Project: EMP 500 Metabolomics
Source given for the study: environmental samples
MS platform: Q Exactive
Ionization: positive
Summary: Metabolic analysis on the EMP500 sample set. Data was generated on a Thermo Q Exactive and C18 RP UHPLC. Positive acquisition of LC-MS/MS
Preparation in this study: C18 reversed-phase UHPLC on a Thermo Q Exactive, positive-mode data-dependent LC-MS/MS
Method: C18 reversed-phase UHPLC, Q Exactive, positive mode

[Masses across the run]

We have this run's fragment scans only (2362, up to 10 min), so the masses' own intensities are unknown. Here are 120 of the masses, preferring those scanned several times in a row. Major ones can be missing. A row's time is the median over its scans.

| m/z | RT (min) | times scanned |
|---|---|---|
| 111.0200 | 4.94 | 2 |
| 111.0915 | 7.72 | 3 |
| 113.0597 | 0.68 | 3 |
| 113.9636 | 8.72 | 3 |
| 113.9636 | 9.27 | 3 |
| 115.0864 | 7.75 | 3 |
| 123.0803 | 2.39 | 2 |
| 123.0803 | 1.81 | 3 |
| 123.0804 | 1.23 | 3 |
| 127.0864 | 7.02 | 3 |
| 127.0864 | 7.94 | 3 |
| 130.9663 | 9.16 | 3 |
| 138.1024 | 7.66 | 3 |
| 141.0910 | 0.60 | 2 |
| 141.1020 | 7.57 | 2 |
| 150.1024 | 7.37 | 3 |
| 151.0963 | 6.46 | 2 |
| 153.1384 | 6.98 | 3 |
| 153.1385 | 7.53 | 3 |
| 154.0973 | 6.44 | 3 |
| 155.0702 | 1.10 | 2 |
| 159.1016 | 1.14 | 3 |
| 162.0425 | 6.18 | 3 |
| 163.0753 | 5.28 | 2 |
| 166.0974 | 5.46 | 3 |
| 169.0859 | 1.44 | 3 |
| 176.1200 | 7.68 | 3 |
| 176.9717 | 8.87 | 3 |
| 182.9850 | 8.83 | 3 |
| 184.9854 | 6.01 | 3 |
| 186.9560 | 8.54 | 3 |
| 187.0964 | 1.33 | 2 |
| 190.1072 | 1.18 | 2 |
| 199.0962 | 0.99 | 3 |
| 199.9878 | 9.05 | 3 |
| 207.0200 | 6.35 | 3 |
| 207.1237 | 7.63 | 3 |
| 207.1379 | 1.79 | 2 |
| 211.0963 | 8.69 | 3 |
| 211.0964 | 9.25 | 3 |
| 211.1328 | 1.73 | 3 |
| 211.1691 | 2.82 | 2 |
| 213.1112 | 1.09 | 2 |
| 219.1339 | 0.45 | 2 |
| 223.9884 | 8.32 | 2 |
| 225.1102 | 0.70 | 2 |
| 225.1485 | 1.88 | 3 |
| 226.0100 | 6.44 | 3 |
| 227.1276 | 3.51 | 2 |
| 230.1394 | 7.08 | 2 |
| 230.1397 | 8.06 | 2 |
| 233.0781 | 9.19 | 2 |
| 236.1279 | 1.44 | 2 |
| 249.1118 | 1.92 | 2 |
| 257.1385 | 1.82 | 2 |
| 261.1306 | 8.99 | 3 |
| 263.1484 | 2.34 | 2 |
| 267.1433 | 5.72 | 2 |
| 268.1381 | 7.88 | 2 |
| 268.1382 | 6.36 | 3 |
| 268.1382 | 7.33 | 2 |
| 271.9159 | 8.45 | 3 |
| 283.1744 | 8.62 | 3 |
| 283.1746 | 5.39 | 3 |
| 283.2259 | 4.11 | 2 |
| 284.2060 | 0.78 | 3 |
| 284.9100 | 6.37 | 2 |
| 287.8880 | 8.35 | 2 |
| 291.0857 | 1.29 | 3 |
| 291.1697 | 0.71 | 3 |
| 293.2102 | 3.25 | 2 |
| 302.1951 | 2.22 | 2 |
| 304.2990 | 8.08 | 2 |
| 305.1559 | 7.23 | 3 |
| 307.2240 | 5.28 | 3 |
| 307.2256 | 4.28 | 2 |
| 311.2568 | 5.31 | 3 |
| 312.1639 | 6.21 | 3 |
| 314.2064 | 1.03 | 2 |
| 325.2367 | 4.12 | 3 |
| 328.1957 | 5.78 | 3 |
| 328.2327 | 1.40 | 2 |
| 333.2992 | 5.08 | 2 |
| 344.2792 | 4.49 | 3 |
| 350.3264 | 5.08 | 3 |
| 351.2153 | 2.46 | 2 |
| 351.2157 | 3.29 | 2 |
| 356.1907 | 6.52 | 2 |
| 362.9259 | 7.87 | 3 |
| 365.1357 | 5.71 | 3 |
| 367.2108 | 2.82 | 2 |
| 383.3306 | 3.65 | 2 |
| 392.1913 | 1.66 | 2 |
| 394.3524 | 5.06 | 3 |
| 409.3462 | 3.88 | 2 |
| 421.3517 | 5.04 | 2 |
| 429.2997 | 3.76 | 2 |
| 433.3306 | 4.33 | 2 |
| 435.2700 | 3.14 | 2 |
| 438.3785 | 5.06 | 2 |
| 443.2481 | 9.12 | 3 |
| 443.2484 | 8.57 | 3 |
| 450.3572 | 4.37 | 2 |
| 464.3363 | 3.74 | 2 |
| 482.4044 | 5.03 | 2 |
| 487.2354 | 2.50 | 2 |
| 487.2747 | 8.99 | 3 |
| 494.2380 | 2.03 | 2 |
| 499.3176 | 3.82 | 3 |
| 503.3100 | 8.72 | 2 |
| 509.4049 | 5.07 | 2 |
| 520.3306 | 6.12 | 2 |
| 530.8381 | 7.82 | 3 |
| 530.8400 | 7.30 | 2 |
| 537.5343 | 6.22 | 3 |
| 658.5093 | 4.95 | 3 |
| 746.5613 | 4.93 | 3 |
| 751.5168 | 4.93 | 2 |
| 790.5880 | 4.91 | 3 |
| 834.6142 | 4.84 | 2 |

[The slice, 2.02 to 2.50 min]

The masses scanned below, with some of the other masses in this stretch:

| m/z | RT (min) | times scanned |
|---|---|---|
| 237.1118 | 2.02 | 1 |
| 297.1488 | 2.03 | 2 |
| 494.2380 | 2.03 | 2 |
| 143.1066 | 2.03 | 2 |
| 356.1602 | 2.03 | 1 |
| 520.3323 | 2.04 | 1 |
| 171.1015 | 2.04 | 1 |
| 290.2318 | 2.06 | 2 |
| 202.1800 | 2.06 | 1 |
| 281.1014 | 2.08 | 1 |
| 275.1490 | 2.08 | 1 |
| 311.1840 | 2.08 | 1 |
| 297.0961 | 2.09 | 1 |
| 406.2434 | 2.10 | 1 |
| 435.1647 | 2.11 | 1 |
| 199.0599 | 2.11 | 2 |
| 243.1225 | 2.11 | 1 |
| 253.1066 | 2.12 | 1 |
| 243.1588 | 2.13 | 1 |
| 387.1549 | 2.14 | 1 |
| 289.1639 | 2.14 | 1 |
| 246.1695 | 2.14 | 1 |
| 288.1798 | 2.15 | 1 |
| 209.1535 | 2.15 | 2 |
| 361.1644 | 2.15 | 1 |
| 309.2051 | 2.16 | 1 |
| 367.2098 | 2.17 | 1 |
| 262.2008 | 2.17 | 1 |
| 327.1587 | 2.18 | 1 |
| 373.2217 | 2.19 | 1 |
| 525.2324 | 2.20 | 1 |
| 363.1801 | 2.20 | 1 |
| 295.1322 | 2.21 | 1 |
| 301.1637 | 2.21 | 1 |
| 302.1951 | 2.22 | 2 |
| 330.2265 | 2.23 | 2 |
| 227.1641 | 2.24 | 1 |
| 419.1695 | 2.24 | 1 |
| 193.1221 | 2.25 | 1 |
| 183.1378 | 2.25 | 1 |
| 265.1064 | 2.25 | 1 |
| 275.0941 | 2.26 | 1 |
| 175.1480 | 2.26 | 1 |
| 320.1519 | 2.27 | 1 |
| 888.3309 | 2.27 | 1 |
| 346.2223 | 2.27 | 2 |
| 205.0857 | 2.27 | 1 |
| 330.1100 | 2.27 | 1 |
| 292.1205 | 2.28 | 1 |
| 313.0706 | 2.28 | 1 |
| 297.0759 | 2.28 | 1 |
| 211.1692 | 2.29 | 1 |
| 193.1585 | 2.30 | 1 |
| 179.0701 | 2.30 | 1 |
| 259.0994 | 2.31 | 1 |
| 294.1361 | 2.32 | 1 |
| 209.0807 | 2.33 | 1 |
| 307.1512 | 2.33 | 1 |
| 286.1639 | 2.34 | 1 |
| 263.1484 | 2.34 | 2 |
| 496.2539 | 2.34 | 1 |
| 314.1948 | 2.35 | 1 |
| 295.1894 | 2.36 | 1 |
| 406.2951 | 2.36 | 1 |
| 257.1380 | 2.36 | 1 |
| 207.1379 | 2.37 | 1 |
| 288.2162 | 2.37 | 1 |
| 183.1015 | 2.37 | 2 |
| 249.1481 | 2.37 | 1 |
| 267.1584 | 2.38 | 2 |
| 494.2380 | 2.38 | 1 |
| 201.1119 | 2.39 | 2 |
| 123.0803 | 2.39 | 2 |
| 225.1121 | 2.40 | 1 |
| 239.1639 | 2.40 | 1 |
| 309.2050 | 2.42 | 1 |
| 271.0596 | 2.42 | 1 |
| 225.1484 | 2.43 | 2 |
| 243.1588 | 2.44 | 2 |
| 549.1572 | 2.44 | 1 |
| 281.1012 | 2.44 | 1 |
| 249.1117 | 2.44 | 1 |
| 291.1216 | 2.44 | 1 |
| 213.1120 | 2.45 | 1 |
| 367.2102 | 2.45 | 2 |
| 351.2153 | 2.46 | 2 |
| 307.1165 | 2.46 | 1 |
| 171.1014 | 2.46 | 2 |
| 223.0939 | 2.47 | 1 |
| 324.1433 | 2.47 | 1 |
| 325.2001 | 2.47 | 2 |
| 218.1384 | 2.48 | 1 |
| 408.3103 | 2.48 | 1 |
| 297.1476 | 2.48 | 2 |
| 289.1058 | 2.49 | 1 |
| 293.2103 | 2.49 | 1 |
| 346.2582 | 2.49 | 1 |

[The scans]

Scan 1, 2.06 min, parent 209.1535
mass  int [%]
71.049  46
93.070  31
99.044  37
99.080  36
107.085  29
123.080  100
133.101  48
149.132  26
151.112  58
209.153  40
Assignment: Ion formula C13H21O2+; adduct and structure open.
Peak formulas, by exact mass: 71.049 C4H7O+; 93.070 C7H9+; 99.044 C5H7O2+; 99.080 C6H11O+; 107.085 C8H11+; 123.080 C8H11O+ loss of C5H10O; 133.101 C10H13+ loss of C3H8O2; 149.132 C11H17+ loss of C2H4O2; 151.112 C10H15O+ loss of C3H6O; 209.153 C13H21O2+ (precursor)

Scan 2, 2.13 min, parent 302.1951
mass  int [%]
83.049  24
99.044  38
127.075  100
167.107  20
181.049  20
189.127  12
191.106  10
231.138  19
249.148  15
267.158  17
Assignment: C15H28NO5+; most likely C15H24O5 as [M+NH4]+. No structure assigned.
Peak formulas, by exact mass: 83.049 C5H7O+; 99.044 C5H7O2+; 127.075 C7H11O2+; 167.107 C10H15O2+; 189.127 C13H17O+; 191.106 C12H15O2+; 231.138 C15H19O2+; 249.148 C15H21O3+ loss of 2 H2O + NH3; 267.158 C15H23O4+ loss of H2O + NH3
Candidates for C15H24O5 [M+NH4]+, with the chance of each: 14-hydroxypentadecane-2,5,8,11-tetrone, CC(=O)CCC(=O)CCC(=O)CCC(=O)CCC(C)O (15%); not listed (85%)

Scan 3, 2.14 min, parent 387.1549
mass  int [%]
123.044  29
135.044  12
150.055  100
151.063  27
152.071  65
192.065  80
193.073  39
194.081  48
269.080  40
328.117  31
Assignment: Tentatively N-Acetyldopamine dimer-3, CC(=O)NCCc1ccc2c(c1)OC(NC(C)=O)C(c1ccc(O)c(O)c1)O2 or a related isomer (C20H22N2O6, [M+H]+).
Peak formulas, by exact mass: 123.044 C7H7O2+; 135.044 C8H7O2+; 150.055 C8H8NO2+; 151.063 C8H9NO2+•; 152.071 C8H10NO2+; 192.065 C10H10NO3+; 193.073 C10H11NO3+•; 194.081 C10H12NO3+; 269.080 C16H13O4+; 328.117 C18H18NO5+ loss of C2H5NO
Candidates for C20H22N2O6 [M+H]+, with the chance of each: N-Acetyldopamine dimer-3, CC(=O)NCCc1ccc2c(c1)OC(NC(C)=O)C(c1ccc(O)c(O)c1)O2 (38%); N-Acetyldopamine dimer-1, CC(=O)NCCc1ccc2c(c1)OC(c1ccc(O)c(O)c1)C(NC(C)=O)O2 (35%); not listed (27%)

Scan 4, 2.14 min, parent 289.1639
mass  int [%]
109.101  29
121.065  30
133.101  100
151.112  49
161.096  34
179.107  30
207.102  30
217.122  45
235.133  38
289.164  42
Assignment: A weak lead: MG 11:2;O2, C14H24O6, [M+H]+. This scan alone may not settle the call.
Peak formulas, by exact mass: 109.101 C8H13+; 121.065 C8H9O+; 133.101 C10H13+; 151.112 C10H15O+; 161.096 C11H13O+; 179.107 C11H15O2+; 207.102 C12H15O3+; 217.122 C14H17O2+; 235.133 C14H19O3+ loss of 3 H2O; 289.164 C14H25O6+ (precursor)

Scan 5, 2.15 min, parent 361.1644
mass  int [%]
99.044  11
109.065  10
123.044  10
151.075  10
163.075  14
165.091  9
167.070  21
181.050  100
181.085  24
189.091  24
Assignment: C20H25O6+; most likely C20H24O6 as [M+H]+. No structure assigned.
Peak formulas, by exact mass: 99.044 C5H7O2+; 109.065 C7H9O+; 123.044 C7H7O2+; 151.075 C9H11O2+; 163.075 C10H11O2+; 165.091 C10H13O2+; 167.070 C9H11O3+; 181.050 C9H9O4+; 181.085 C10H13O3+; 189.091 C12H13O2+

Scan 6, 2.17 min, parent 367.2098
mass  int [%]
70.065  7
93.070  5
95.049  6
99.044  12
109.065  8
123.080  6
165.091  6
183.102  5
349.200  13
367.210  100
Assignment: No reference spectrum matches. No formula scored well. Neutral losses: H2O to 349.200. Small ions: 123.080 C8H11O+, 109.065 C7H9O+, 99.044 C5H7O2+, 95.049 C6H7O+, 93.070 C7H9+, 70.065 C4H8N+. Possible markers: 70.065 (proline immonium).

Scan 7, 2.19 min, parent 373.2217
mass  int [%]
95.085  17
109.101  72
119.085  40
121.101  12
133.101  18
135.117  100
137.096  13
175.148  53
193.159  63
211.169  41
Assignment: C19H33O7+; most likely C19H32O7 as [M+H]+. No structure assigned.
Peak formulas, by exact mass: 95.085 C7H11+; 109.101 C8H13+; 119.085 C9H11+; 121.101 C9H13+; 133.101 C10H13+; 135.117 C10H15+; 137.096 C9H13O+; 175.148 C13H19+; 193.159 C13H21O+; 211.169 C13H23O2+
Candidates for C19H32O7 [M+H]+, with the chance of each: CC1=CC(=O)CC(C)(C)C1CCC(C)OC1OC(CO)C(O)C(O)C1O (12%); not listed (88%)

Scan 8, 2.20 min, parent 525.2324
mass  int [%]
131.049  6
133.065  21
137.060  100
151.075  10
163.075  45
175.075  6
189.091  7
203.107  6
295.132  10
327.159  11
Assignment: Tentatively Secoisolariciresinol monoglucoside, COc1cc(CC(CO)C(COC2OC(CO)C(O)C(O)C2O)Cc2ccc(O)c(OC)c2)ccc1O or a related isomer (C26H36O11, [M+H]+).
Peak formulas, by exact mass: 131.049 C9H7O+; 133.065 C9H9O+; 137.060 C8H9O2+; 151.075 C9H11O2+; 163.075 C10H11O2+; 175.075 C11H11O2+; 189.091 C12H13O2+; 203.107 C13H15O2+; 327.159 C20H23O4+
Candidates for C26H36O11 [M+H]+, with the chance of each: Secoisolariciresinol monoglucoside, COc1cc(CC(CO)C(COC2OC(CO)C(O)C(O)C2O)Cc2ccc(O)c(OC)c2)ccc1O (27%); not listed (73%)

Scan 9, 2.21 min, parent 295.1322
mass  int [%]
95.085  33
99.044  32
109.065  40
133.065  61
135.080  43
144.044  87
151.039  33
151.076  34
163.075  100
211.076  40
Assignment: Ion formula C19H19O3+; adduct and structure open. This scan alone may not settle the call.
Peak formulas, by exact mass: 95.085 C7H11+; 99.044 C5H7O2+; 109.065 C7H9O+; 133.065 C9H9O+; 135.080 C9H11O+; 151.039 C8H7O3+; 151.076 C9H11O2+; 163.075 C10H11O2+; 211.076 C14H11O2+ loss of C5H8O

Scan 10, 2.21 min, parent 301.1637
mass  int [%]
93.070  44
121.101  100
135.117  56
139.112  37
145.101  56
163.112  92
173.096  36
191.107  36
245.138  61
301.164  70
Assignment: Ion formula C15H25O6+; adduct and structure open.
Peak formulas, by exact mass: 93.070 C7H9+; 121.101 C9H13+; 135.117 C10H15+; 139.112 C9H15O+; 145.101 C11H13+; 163.112 C11H15O+; 173.096 C12H13O+; 191.107 C12H15O2+; 245.138 C12H21O5+ loss of C3H4O; 301.164 C15H25O6+ (precursor)

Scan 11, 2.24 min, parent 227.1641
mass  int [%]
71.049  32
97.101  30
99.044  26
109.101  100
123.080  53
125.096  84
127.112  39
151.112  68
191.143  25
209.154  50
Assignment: Ion formula C13H23O3+; adduct and structure open.
Peak formulas, by exact mass: 71.049 C4H7O+; 97.101 C7H13+; 99.044 C5H7O2+; 109.101 C8H13+; 123.080 C8H11O+; 125.096 C8H13O+; 127.112 C8H15O+; 151.112 C10H15O+ loss of C3H8O2; 191.143 C13H19O+ loss of 2 H2O; 209.154 C13H21O2+ loss of H2O

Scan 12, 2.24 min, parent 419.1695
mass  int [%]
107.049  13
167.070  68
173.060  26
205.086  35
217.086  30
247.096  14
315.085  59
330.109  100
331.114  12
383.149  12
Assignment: Tentative: syringaresinol (C22H26O8, [M+H]+), c1(OC)cc(C2OCC3C(c4cc(OC)c(O)c(OC)c4)OCC23)cc(OC)c1O, or a close isomer.
Peak formulas, by exact mass: 107.049 C7H7O+; 167.070 C9H11O3+; 173.060 C11H9O2+; 205.086 C12H13O3+; 217.086 C13H13O3+; 247.096 C14H15O4+; 315.085 C17H15O6+; 330.109 C18H18O6+•

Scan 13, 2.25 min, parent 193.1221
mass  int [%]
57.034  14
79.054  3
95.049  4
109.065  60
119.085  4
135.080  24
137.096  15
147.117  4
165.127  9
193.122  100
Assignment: Ion formula C12H17O2+; adduct and structure open.
Peak formulas, by exact mass: 57.034 C3H5O+; 79.054 C6H7+; 95.049 C6H7O+ loss of C6H10O; 109.065 C7H9O+ loss of C5H8O; 119.085 C9H11+ loss of C3H6O2; 135.080 C9H11O+ loss of C3H6O; 137.096 C9H13O+ loss of C3H4O; 147.117 C11H15+ loss of CH2O2; 165.127 C11H17O+ loss of CO; 193.122 C12H17O2+ (precursor)

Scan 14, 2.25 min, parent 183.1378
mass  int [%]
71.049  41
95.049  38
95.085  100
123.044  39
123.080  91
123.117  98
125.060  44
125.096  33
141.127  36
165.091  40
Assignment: C11H19O2+; most likely C11H18O2 as [M+H]+. No structure assigned.
Peak formulas, by exact mass: 71.049 C4H7O+; 95.049 C6H7O+ loss of C5H12O; 95.085 C7H11+ loss of C4H8O2; 123.080 C8H11O+ loss of C3H8O; 123.117 C9H15+ loss of C2H4O2; 125.060 C7H9O2+ loss of C4H10; 125.096 C8H13O+ loss of C3H6O; 141.127 C9H17O+ loss of C2H2O
Candidates for C11H18O2 [M+H]+, with the chance of each: 6-(3-hexenyl)tetrahydro-2H-pyran-2-one, CCC=CCCC1CCCC(=O)O1 (11%); not listed (89%)

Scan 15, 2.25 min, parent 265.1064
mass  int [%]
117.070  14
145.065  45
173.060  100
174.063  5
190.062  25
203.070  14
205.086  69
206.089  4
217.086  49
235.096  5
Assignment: Ion formula C14H17O5+; adduct and structure open.
Peak formulas, by exact mass: 117.070 C9H9+; 145.065 C10H9O+; 173.060 C11H9O2+ loss of C3H8O3; 190.062 C11H10O3+•; 203.070 C12H11O3+ loss of C2H6O2; 205.086 C12H13O3+ loss of C2H4O2; 217.086 C13H13O3+ loss of CH4O2; 235.096 C13H15O4+ loss of CH2O

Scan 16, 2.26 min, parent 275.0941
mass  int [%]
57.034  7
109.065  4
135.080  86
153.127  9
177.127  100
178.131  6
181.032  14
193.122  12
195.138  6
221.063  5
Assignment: Best ion formula, uncertain: C12H19O5S+.
Peak formulas, by exact mass: 57.034 C3H5O+; 109.065 C7H9O+; 135.080 C9H11O+; 153.127 C10H17O+; 177.127 C12H17O+ loss of H2O4S; 181.032 C9H9O2S+; 193.122 C12H17O2+ loss of H2O3S; 195.138 C12H19O2+ loss of SO3; 221.063 C12H13O2S+ loss of 3 H2O

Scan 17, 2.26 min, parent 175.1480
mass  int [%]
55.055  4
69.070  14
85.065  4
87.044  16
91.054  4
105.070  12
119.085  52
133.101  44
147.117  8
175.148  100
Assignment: Ion formula C13H19+; adduct and structure open.
Peak formulas, by exact mass: 55.055 C4H7+; 69.070 C5H9+; 91.054 C7H7+ loss of C6H12; 105.070 C8H9+ loss of C5H10; 119.085 C9H11+ loss of C4H8; 133.101 C10H13+ loss of C3H6; 147.117 C11H15+ loss of C2H4; 175.148 C13H19+ (precursor)
Candidates for C13H20O [M+H-H2O]+, with the chance of each: 2,5,5-trimethyl-1,3,6,7-tetrahydronaphthalen-2-ol, CC1(O)CC=C2C(=CCCC2(C)C)C1 (12%); CC1=CC2=CC(O)CC(C)(C)C2CC1 (in silico) (3%); not listed (85%)

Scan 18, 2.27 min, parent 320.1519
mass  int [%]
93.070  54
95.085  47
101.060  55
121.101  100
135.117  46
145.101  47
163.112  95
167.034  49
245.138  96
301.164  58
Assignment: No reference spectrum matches. Candidate ion formulas, none certain: C14H26NO5S+ 0.70. If right, neutral C14H25NO5S, [M+H]+. If C14H26NO5S+: fragments: 245.138 C12H21O5+, 167.034 C8H7O4+, 163.112 C11H15O+, 145.101 C11H13+, 135.117 C10H15+, 121.101 C9H13+, 101.060 C5H9O2+, 95.085 C7H11+, 93.070 C7H9+.

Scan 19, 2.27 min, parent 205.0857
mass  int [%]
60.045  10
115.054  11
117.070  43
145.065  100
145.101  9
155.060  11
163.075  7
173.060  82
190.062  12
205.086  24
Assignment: Ion formula C12H13O3+; adduct and structure open.
Peak formulas, by exact mass: 115.054 C9H7+ loss of C3H6O3; 117.070 C9H9+ loss of C3H4O3; 145.065 C10H9O+ loss of C2H4O2; 163.075 C10H11O2+ loss of C2H2O; 173.060 C11H9O2+ loss of CH4O; 190.062 C11H10O3+•; 205.086 C12H13O3+ (precursor)

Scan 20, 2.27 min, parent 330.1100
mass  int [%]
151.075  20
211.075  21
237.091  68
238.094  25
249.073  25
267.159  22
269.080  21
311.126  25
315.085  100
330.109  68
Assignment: Best ion formula, uncertain: C19H17NNaO3+.
Peak formulas, by exact mass: 151.075 C9H11O2+; 211.075 C14H11O2+; 237.091 C16H13O2+ loss of C3H4NNaO; 269.080 C17H12NNaO+•; 315.085 C18H14NNaO3+•; 330.109 C19H17NNaO3+ (precursor)
Candidates for C19H17NO3 [M+Na]+, with the chance of each: Rutacridone, C=C(C)C1Cc2c(cc(O)c3c(=O)c4ccccc4n(C)c23)O1 (7%); 2-[(E)-2-(3,4-dimethoxyphenyl)ethenyl]quinolin-8-ol, COc1ccc(C=Cc2ccc3cccc(O)c3n2)cc1OC (3%); COc1cc2c(cc1OC)-c1cc3ccccc3c(=O)n1CC2 (3%); not listed (87%)

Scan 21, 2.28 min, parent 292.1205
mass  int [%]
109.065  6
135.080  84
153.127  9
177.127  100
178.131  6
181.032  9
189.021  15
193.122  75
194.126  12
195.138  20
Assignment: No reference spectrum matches. Candidate ion formulas, none certain: C14H19N3O2P+ 0.80; C12H22NO5S+ 0.10. If right, neutral C14H18N3O2P, [M+H]+. Small ions: 153.127 C10H17O+, 135.080 C9H11O+, 109.065 C7H9O+.

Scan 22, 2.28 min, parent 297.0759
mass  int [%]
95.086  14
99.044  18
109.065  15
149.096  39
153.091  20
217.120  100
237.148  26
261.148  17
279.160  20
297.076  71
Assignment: Best ion formula, uncertain: C12H18NaO5S+. This ion alone may not settle the call.
Peak formulas, by exact mass: 95.086 C7H11+; 99.044 C5H7O2+; 109.065 C7H9O+; 149.096 C10H13O+; 153.091 C9H13O2+; 217.120 C12H18NaO2+ loss of SO3; 297.076 C12H18NaO5S+ (precursor)

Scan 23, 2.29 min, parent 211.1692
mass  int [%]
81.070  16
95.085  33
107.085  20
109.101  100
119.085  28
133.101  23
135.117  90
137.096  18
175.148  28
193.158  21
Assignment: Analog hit: 12-Hydroxy lauric acid | O=C(O)CCCCCCCCCCCO | [M+H-H2O]+ | delta +12.0000 | +C. That gives C13H23O2+. The link is tentative.
Peak formulas, by exact mass: 81.070 C6H9+; 95.085 C7H11+; 107.085 C8H11+; 109.101 C8H13+; 133.101 C10H13+; 135.117 C10H15+ loss of C3H8O2; 137.096 C9H13O+ loss of C4H10O; 175.148 C13H19+ loss of 2 H2O; 193.158 C13H21O+ loss of H2O

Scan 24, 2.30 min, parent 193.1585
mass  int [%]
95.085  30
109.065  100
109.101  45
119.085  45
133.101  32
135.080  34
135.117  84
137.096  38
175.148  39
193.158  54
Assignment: Ion formula C13H21O+; adduct and structure open.
Peak formulas, by exact mass: 95.085 C7H11+ loss of C6H10O; 109.065 C7H9O+ loss of C6H12; 109.101 C8H13+ loss of C5H8O; 119.085 C9H11+ loss of C4H10O; 133.101 C10H13+ loss of C3H8O; 135.080 C9H11O+ loss of C4H10; 135.117 C10H15+ loss of C3H6O; 137.096 C9H13O+ loss of C4H8; 175.148 C13H19+ loss of H2O; 193.158 C13H21O+ (precursor)

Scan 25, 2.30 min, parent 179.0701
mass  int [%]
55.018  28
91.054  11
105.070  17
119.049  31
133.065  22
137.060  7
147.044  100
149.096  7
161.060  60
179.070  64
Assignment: Neutral formula C10H10O3 ([M+H]+); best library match Coniferyl aldehyde, SMILES COc1cc(C=CC=O)ccc1O.
Peak formulas, by exact mass: 55.018 C3H3O+; 91.054 C7H7+ benzyl/tropylium; 105.070 C8H9+ loss of C2H2O3; 119.049 C8H7O+ loss of C2H4O2; 133.065 C9H9O+ loss of CH2O2; 137.060 C8H9O2+ loss of C2H2O; 147.044 C9H7O2+ coumaroyl acylium; 161.060 C10H9O2+ loss of H2O; 179.070 C10H11O3+ (precursor)

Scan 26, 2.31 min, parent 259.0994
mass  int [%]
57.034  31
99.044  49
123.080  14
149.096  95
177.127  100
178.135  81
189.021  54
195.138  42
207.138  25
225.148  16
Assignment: Best ion formula, uncertain: C12H19O4S+.
Peak formulas, by exact mass: 57.034 C3H5O+; 99.044 C5H7O2+; 123.080 C8H11O+; 149.096 C10H13O+; 177.127 C12H17O+ loss of H2O3S; 178.135 C12H18O+•; 189.021 C7H9O4S+ loss of C5H10; 195.138 C12H19O2+ loss of O2S

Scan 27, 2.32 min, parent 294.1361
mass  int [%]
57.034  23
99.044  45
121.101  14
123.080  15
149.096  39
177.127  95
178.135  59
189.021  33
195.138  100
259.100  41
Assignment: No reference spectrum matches. No formula scored well. Neutral losses: H2O + NH3 to 259.100. Small ions: 149.096 C10H13O+, 123.080 C8H11O+, 121.101 C9H13+, 99.044 C5H7O2+, 57.034 C3H5O+.

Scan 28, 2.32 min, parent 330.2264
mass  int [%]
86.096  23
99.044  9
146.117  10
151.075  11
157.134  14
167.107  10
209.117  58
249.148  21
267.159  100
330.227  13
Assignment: Best ion formula, uncertain: C17H32NO5+. This scan alone may not settle the call.
Peak formulas, by exact mass: 86.096 C5H12N+; 99.044 C5H7O2+; 146.117 C7H16NO2+; 151.075 C9H11O2+; 167.107 C10H15O2+; 249.148 C15H21O3+; 267.159 C15H23O4+; 330.227 C17H32NO5+ (precursor)

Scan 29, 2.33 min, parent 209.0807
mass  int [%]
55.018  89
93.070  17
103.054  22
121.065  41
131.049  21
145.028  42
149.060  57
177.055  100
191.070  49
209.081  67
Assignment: Tentative: Sinapaldehyde (C11H12O4, [M+H]+), COc1cc(C=CC=O)cc(OC)c1O, or a close isomer.
Peak formulas, by exact mass: 55.018 C3H3O+; 93.070 C7H9+; 103.054 C8H7+; 121.065 C8H9O+ loss of C3H4O3; 131.049 C9H7O+ loss of C2H6O3; 145.028 C9H5O2+; 149.060 C9H9O2+ loss of C2H4O2; 177.055 C10H9O3+ loss of CH4O; 191.070 C11H11O3+ loss of H2O; 209.081 C11H13O4+ (precursor)

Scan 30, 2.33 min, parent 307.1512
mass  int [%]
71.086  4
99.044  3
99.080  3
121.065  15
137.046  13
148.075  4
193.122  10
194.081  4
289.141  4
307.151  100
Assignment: C15H24NaO5+; most likely C15H24O5 as [M+Na]+. No structure assigned. This ion alone may not settle the call.
Peak formulas, by exact mass: 71.086 C5H11+; 99.044 C5H7O2+; 99.080 C6H11O+; 121.065 C8H9O+; 193.122 C12H17O2+; 289.141 C15H22NaO4+ loss of H2O; 307.151 C15H24NaO5+ (precursor)

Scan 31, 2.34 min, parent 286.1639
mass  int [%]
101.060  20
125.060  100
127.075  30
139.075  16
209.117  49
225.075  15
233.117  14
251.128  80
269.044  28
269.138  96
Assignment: C14H24NO5+; most likely C14H20O5 as [M+NH4]+. No structure assigned.
Peak formulas, by exact mass: 101.060 C5H9O2+; 125.060 C7H9O2+; 127.075 C7H11O2+; 139.075 C8H11O2+; 209.117 C12H17O3+ loss of C2H7NO2; 233.117 C14H17O3+ loss of 2 H2O + NH3; 251.128 C14H19O4+ loss of H2O + NH3; 269.138 C14H21O5+ loss of NH3
Candidates for C14H20O5 [M+NH4]+, with the chance of each: CC1(C2CCC(C3(C)CCC(=O)O3)O2)CCC(=O)O1 (47%); not listed (53%)

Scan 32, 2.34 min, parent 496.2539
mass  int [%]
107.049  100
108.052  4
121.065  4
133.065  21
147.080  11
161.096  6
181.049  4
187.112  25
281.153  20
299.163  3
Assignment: Tentatively OCC1OC(OC(CCc2ccc(O)cc2)CC(O)CCc2ccc(O)cc2)C(O)C(O)C1O or a related isomer (C25H34O9, [M+NH4]+).
Peak formulas, by exact mass: 107.049 C7H7O+; 133.065 C9H9O+; 147.080 C10H11O+; 161.096 C11H13O+; 181.049 C9H9O4+; 187.112 C13H15O+

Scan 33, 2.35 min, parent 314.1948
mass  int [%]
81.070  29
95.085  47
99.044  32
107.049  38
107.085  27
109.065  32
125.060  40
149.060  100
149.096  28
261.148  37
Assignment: Best ion formula, uncertain: C16H28NO5+.
Peak formulas, by exact mass: 81.070 C6H9+; 95.085 C7H11+; 99.044 C5H7O2+; 107.049 C7H7O+; 107.085 C8H11+; 109.065 C7H9O+; 125.060 C7H9O2+; 149.060 C9H9O2+; 149.096 C10H13O+; 261.148 C16H21O3+ loss of 2 H2O + NH3

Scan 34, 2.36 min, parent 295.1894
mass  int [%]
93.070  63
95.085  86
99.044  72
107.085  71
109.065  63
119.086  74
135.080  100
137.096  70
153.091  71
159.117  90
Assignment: C17H27O4+; most likely C17H26O4 as [M+H]+. No structure assigned.
Peak formulas, by exact mass: 93.070 C7H9+; 95.085 C7H11+; 99.044 C5H7O2+; 107.085 C8H11+; 109.065 C7H9O+; 119.086 C9H11+; 135.080 C9H11O+; 137.096 C9H13O+; 153.091 C9H13O2+; 159.117 C12H15+

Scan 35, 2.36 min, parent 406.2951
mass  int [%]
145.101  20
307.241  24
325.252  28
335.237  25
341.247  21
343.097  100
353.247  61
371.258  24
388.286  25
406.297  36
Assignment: Ion formula C24H40NO4+; adduct and structure open. Class: Steroids and steroid derivatives.
Peak formulas, by exact mass: 145.101 C11H13+; 307.241 C23H31+; 325.252 C23H33O+; 335.237 C24H31O+; 341.247 C23H33O2+; 353.247 C24H33O2+ loss of 2 H2O + NH3; 371.258 C24H35O3+ loss of H2O + NH3; 388.286 C24H38NO3+ loss of H2O; 406.297 C24H40NO4+ (precursor)

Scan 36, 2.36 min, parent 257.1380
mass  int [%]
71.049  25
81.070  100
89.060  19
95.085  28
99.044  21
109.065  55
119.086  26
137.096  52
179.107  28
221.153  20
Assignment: Ion formula C13H21O5+; adduct and structure open. This scan alone may not settle the call.
Peak formulas, by exact mass: 71.049 C4H7O+; 81.070 C6H9+; 89.060 C4H9O2+; 95.085 C7H11+; 99.044 C5H7O2+; 109.065 C7H9O+; 119.086 C9H11+; 137.096 C9H13O+; 179.107 C11H15O2+ loss of C2H6O3

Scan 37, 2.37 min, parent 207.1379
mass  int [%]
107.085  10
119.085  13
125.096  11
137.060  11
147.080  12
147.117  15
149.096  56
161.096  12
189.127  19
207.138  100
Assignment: Ion formula C13H19O2+; adduct and structure open.
Peak formulas, by exact mass: 107.085 C8H11+; 119.085 C9H11+ loss of C4H8O2; 125.096 C8H13O+ loss of C5H6O; 137.060 C8H9O2+ loss of C5H10; 147.080 C10H11O+ loss of C3H8O; 147.117 C11H15+ loss of C2H4O2; 149.096 C10H13O+ loss of C3H6O; 161.096 C11H13O+ loss of C2H6O; 189.127 C13H17O+ loss of H2O; 207.138 C13H19O2+ (precursor)

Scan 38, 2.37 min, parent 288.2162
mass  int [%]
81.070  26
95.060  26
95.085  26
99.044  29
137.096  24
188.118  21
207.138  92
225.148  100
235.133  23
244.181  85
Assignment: C15H30NO4+; most likely C15H26O4 as [M+NH4]+. No structure assigned.
Peak formulas, by exact mass: 81.070 C6H9+; 95.085 C7H11+; 99.044 C5H7O2+; 137.096 C9H13O+; 207.138 C13H19O2+; 225.148 C13H21O3+

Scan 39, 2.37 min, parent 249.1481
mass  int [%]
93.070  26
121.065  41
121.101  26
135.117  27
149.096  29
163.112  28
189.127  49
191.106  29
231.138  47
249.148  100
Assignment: Ion formula C15H21O3+; adduct and structure open.
Peak formulas, by exact mass: 93.070 C7H9+; 121.065 C8H9O+; 121.101 C9H13+; 135.117 C10H15+; 149.096 C10H13O+; 163.112 C11H15O+ loss of C4H6O2; 189.127 C13H17O+ loss of C2H4O2; 191.106 C12H15O2+ loss of C3H6O; 231.138 C15H19O2+ loss of H2O; 249.148 C15H21O3+ (precursor)

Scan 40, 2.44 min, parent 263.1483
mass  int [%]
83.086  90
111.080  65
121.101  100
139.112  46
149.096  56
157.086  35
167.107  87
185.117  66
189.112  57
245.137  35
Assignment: C12H23O6+; most likely C12H22O6 as [M+H]+. No structure assigned.
Peak formulas, by exact mass: 83.086 C6H11+; 111.080 C7H11O+; 121.101 C9H13+; 139.112 C9H15O+; 149.096 C10H13O+; 157.086 C8H13O3+; 167.107 C10H15O2+; 185.117 C10H17O3+ loss of C2H6O3; 189.112 C9H17O4+ loss of C3H6O2; 245.137 C12H21O5+ loss of H2O

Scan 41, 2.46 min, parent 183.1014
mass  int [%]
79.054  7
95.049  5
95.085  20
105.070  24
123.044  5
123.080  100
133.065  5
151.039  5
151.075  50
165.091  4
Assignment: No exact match. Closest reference: 2,6-Dimethoxy-4-methylphenol, COc1cc(C)cc(OC)c1O ([M+H]+ 169.0859), shifted by +14.0157 (+CH2). Ion C10H15O3+, neutral C10H14O3. Reads as one more CH2 (methylated form or homolog). The link is tentative.
Peak formulas, by exact mass: 79.054 C6H7+; 95.049 C6H7O+ loss of C4H8O2; 95.085 C7H11+ loss of C3H4O3; 105.070 C8H9+ loss of C2H6O3; 123.080 C8H11O+ loss of C2H4O2; 151.075 C9H11O2+ loss of CH4O

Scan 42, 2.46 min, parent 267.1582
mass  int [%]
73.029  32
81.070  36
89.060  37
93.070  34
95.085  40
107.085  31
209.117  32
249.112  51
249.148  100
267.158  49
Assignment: C15H23O4+; most likely C15H22O4 as [M+H]+. No structure assigned.
Peak formulas, by exact mass: 73.029 C3H5O2+; 81.070 C6H9+; 93.070 C7H9+; 95.085 C7H11+; 107.085 C8H11+; 209.117 C12H17O3+ loss of C3H6O; 249.148 C15H21O3+ loss of H2O; 267.158 C15H23O4+ (precursor)
Candidates, with the chance of each: CC1=COC2OC3(C)CCC4C(C)CCC1C24OO3 as [M+H]+ (15%); Deoxyartemisinin, CC1CCC2C(C)C(=O)OC3OC4(C)CCC1C32O4 as [M+H]+ (5%); Dihydroartemisinin, CC1CCC2C(C)C(O)OC3OC4(C)CCC1C32OO4 as [M+H-H2O]+ (4%); not listed (76%)

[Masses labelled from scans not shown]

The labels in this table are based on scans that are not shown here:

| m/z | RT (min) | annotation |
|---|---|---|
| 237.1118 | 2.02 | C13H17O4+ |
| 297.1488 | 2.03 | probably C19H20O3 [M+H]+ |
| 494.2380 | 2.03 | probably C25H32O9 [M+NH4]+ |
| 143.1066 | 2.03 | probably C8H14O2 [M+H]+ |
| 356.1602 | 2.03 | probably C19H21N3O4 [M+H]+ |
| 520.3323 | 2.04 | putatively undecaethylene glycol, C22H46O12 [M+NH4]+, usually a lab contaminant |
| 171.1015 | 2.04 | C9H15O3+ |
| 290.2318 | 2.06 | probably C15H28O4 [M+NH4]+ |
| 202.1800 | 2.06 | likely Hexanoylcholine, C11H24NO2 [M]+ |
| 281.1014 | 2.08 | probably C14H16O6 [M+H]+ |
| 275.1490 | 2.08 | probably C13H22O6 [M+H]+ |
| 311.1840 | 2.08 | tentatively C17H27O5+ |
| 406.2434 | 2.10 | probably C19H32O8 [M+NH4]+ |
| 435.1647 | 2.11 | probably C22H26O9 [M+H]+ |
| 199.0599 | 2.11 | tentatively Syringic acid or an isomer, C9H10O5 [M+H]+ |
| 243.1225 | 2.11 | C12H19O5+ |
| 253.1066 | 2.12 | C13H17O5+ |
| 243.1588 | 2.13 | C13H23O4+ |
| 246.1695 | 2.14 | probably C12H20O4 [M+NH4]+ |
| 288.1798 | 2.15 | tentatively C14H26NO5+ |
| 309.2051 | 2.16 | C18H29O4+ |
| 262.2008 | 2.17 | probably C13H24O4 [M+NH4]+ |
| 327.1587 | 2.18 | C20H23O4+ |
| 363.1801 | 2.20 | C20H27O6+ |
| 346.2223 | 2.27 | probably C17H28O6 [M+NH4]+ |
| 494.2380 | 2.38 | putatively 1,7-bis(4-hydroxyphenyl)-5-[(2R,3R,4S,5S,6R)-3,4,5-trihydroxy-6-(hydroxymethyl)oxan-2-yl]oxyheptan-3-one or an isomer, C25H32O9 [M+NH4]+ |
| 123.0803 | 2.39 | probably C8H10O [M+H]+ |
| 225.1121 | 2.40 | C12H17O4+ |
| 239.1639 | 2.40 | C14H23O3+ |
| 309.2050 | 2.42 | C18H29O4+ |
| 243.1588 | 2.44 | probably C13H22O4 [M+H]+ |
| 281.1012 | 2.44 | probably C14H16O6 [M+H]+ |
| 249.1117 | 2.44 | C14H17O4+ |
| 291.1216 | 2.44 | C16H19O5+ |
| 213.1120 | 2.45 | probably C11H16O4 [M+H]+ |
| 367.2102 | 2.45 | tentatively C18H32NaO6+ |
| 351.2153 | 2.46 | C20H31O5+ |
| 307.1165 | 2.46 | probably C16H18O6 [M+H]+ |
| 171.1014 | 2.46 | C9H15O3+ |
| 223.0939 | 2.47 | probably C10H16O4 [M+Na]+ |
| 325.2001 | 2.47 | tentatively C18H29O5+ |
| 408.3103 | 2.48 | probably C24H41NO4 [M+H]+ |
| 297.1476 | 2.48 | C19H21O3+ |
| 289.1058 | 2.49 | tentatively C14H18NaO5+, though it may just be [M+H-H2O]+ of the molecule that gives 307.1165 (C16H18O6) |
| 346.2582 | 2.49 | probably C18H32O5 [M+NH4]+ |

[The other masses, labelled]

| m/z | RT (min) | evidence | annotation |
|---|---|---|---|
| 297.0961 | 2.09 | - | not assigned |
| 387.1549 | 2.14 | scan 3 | tentatively N-Acetyldopamine dimer-3 or an isomer, C20H22N2O6 [M+H]+ |
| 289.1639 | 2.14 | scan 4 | tentatively MG 11:2;O2, C14H24O6 [M+H]+ |
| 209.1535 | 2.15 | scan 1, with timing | probably [M+H-2H2O]+ of the molecule that gives 262.2008 (C13H24O4) |
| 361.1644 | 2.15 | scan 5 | probably C20H24O6 [M+H]+ |
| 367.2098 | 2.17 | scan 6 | not assigned |
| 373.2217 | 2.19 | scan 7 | probably C19H32O7 [M+H]+ |
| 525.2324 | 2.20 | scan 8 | tentatively Secoisolariciresinol monoglucoside or an isomer, C26H36O11 [M+H]+ |
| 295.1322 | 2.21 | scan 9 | probably C19H19O3+ |
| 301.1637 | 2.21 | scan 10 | C15H25O6+ |
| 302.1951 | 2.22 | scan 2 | probably C15H24O5 [M+NH4]+ |
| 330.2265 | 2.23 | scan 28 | tentatively C17H32NO5+ |
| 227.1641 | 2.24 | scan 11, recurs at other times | C13H23O3+ (perhaps background, or a peak's tail) |
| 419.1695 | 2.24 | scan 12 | tentatively syringaresinol or an isomer, C22H26O8 [M+H]+ |
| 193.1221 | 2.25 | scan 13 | C12H17O2+ |
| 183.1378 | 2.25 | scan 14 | probably C11H18O2 [M+H]+ |
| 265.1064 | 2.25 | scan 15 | C14H17O5+ |
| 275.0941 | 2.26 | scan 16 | tentatively C12H19O5S+ |
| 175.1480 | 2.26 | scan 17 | C13H19+ |
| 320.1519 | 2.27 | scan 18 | not assigned |
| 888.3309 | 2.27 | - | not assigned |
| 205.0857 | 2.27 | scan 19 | C12H13O3+ |
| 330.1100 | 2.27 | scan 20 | tentatively C19H17NNaO3+ |
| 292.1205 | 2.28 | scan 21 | not assigned |
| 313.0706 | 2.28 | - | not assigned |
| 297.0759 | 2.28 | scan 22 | tentatively C12H18NaO5S+ |
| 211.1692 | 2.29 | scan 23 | C13H23O2+ |
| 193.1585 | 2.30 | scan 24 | C13H21O+ |
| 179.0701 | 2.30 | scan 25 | putatively Coniferyl aldehyde, C10H10O3 [M+H]+ |
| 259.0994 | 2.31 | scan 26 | tentatively C12H19O4S+ |
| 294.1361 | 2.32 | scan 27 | not assigned |
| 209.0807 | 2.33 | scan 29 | tentatively Sinapaldehyde or an isomer, C11H12O4 [M+H]+ |
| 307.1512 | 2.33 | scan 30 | probably C15H24O5 [M+Na]+ |
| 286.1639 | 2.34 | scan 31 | probably C14H20O5 [M+NH4]+ |
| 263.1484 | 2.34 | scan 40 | probably C12H22O6 [M+H]+ |
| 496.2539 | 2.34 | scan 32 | tentatively OCC1OC(OC(CCc2ccc(O)cc2)CC(O)CCc2ccc(O)cc2)C(O)C(O)C1O or an isomer, C25H34O9 [M+NH4]+ |
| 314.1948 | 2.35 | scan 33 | tentatively C16H28NO5+ |
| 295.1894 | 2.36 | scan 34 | probably C17H26O4 [M+H]+ |
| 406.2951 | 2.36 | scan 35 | C24H40NO4+ |
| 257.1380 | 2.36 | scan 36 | probably C13H21O5+ |
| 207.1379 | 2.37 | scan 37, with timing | probably [M+H-2H2O]+ of the molecule that gives 243.1588 (C13H22O4) |
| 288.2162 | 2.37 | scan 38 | probably C15H26O4 [M+NH4]+ |
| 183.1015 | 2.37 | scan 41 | probably C10H14O3 [M+H]+ |
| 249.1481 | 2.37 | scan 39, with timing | probably [M+H-H2O]+ of the molecule that gives 267.1584 (C15H22O4) |
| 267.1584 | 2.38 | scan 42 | probably C15H22O4 [M+H]+ |
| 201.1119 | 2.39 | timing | probably [M+H]+ of the molecule that gives 223.0939 (C10H16O4) |
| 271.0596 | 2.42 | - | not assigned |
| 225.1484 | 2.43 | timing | probably [M+H-H2O]+ of the molecule that gives 243.1588 (C13H22O4) |
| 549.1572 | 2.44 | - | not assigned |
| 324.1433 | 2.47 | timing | probably [M+NH4]+ of the molecule that gives 307.1165 (C16H18O6) |
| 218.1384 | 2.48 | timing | probably [M+NH4]+ of the molecule that gives 223.0939 (C10H16O4) |
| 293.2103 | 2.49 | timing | probably [M+H-2H2O]+ of the molecule that gives 346.2582 (C18H32O5) |

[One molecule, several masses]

- At 2.17 min, 2 masses probably come from one molecule, C13H24O4: 262.2008 [M+NH4]+ and 209.1535 [M+H-2H2O]+.
- At 2.38 min, 2 masses probably come from one molecule, C15H22O4: 267.1584 [M+H]+ and 249.1481 [M+H-H2O]+.
- At 2.44 min, 3 masses probably come from one molecule, C13H22O4: 243.1588 [M+H]+, 225.1484 [M+H-H2O]+ and 207.1379 [M+H-2H2O]+.
- At 2.46 min, 2 masses probably come from one molecule, C16H18O6: 307.1165 [M+H]+ and 324.1433 [M+NH4]+.
- At 2.47 min, 3 masses probably come from one molecule, C10H16O4: 223.0939 [M+Na]+, 201.1119 [M+H]+ and 218.1384 [M+NH4]+.
- At 2.49 min, 2 masses probably come from one molecule, C18H32O5: 346.2582 [M+NH4]+ and 293.2103 [M+H-2H2O]+.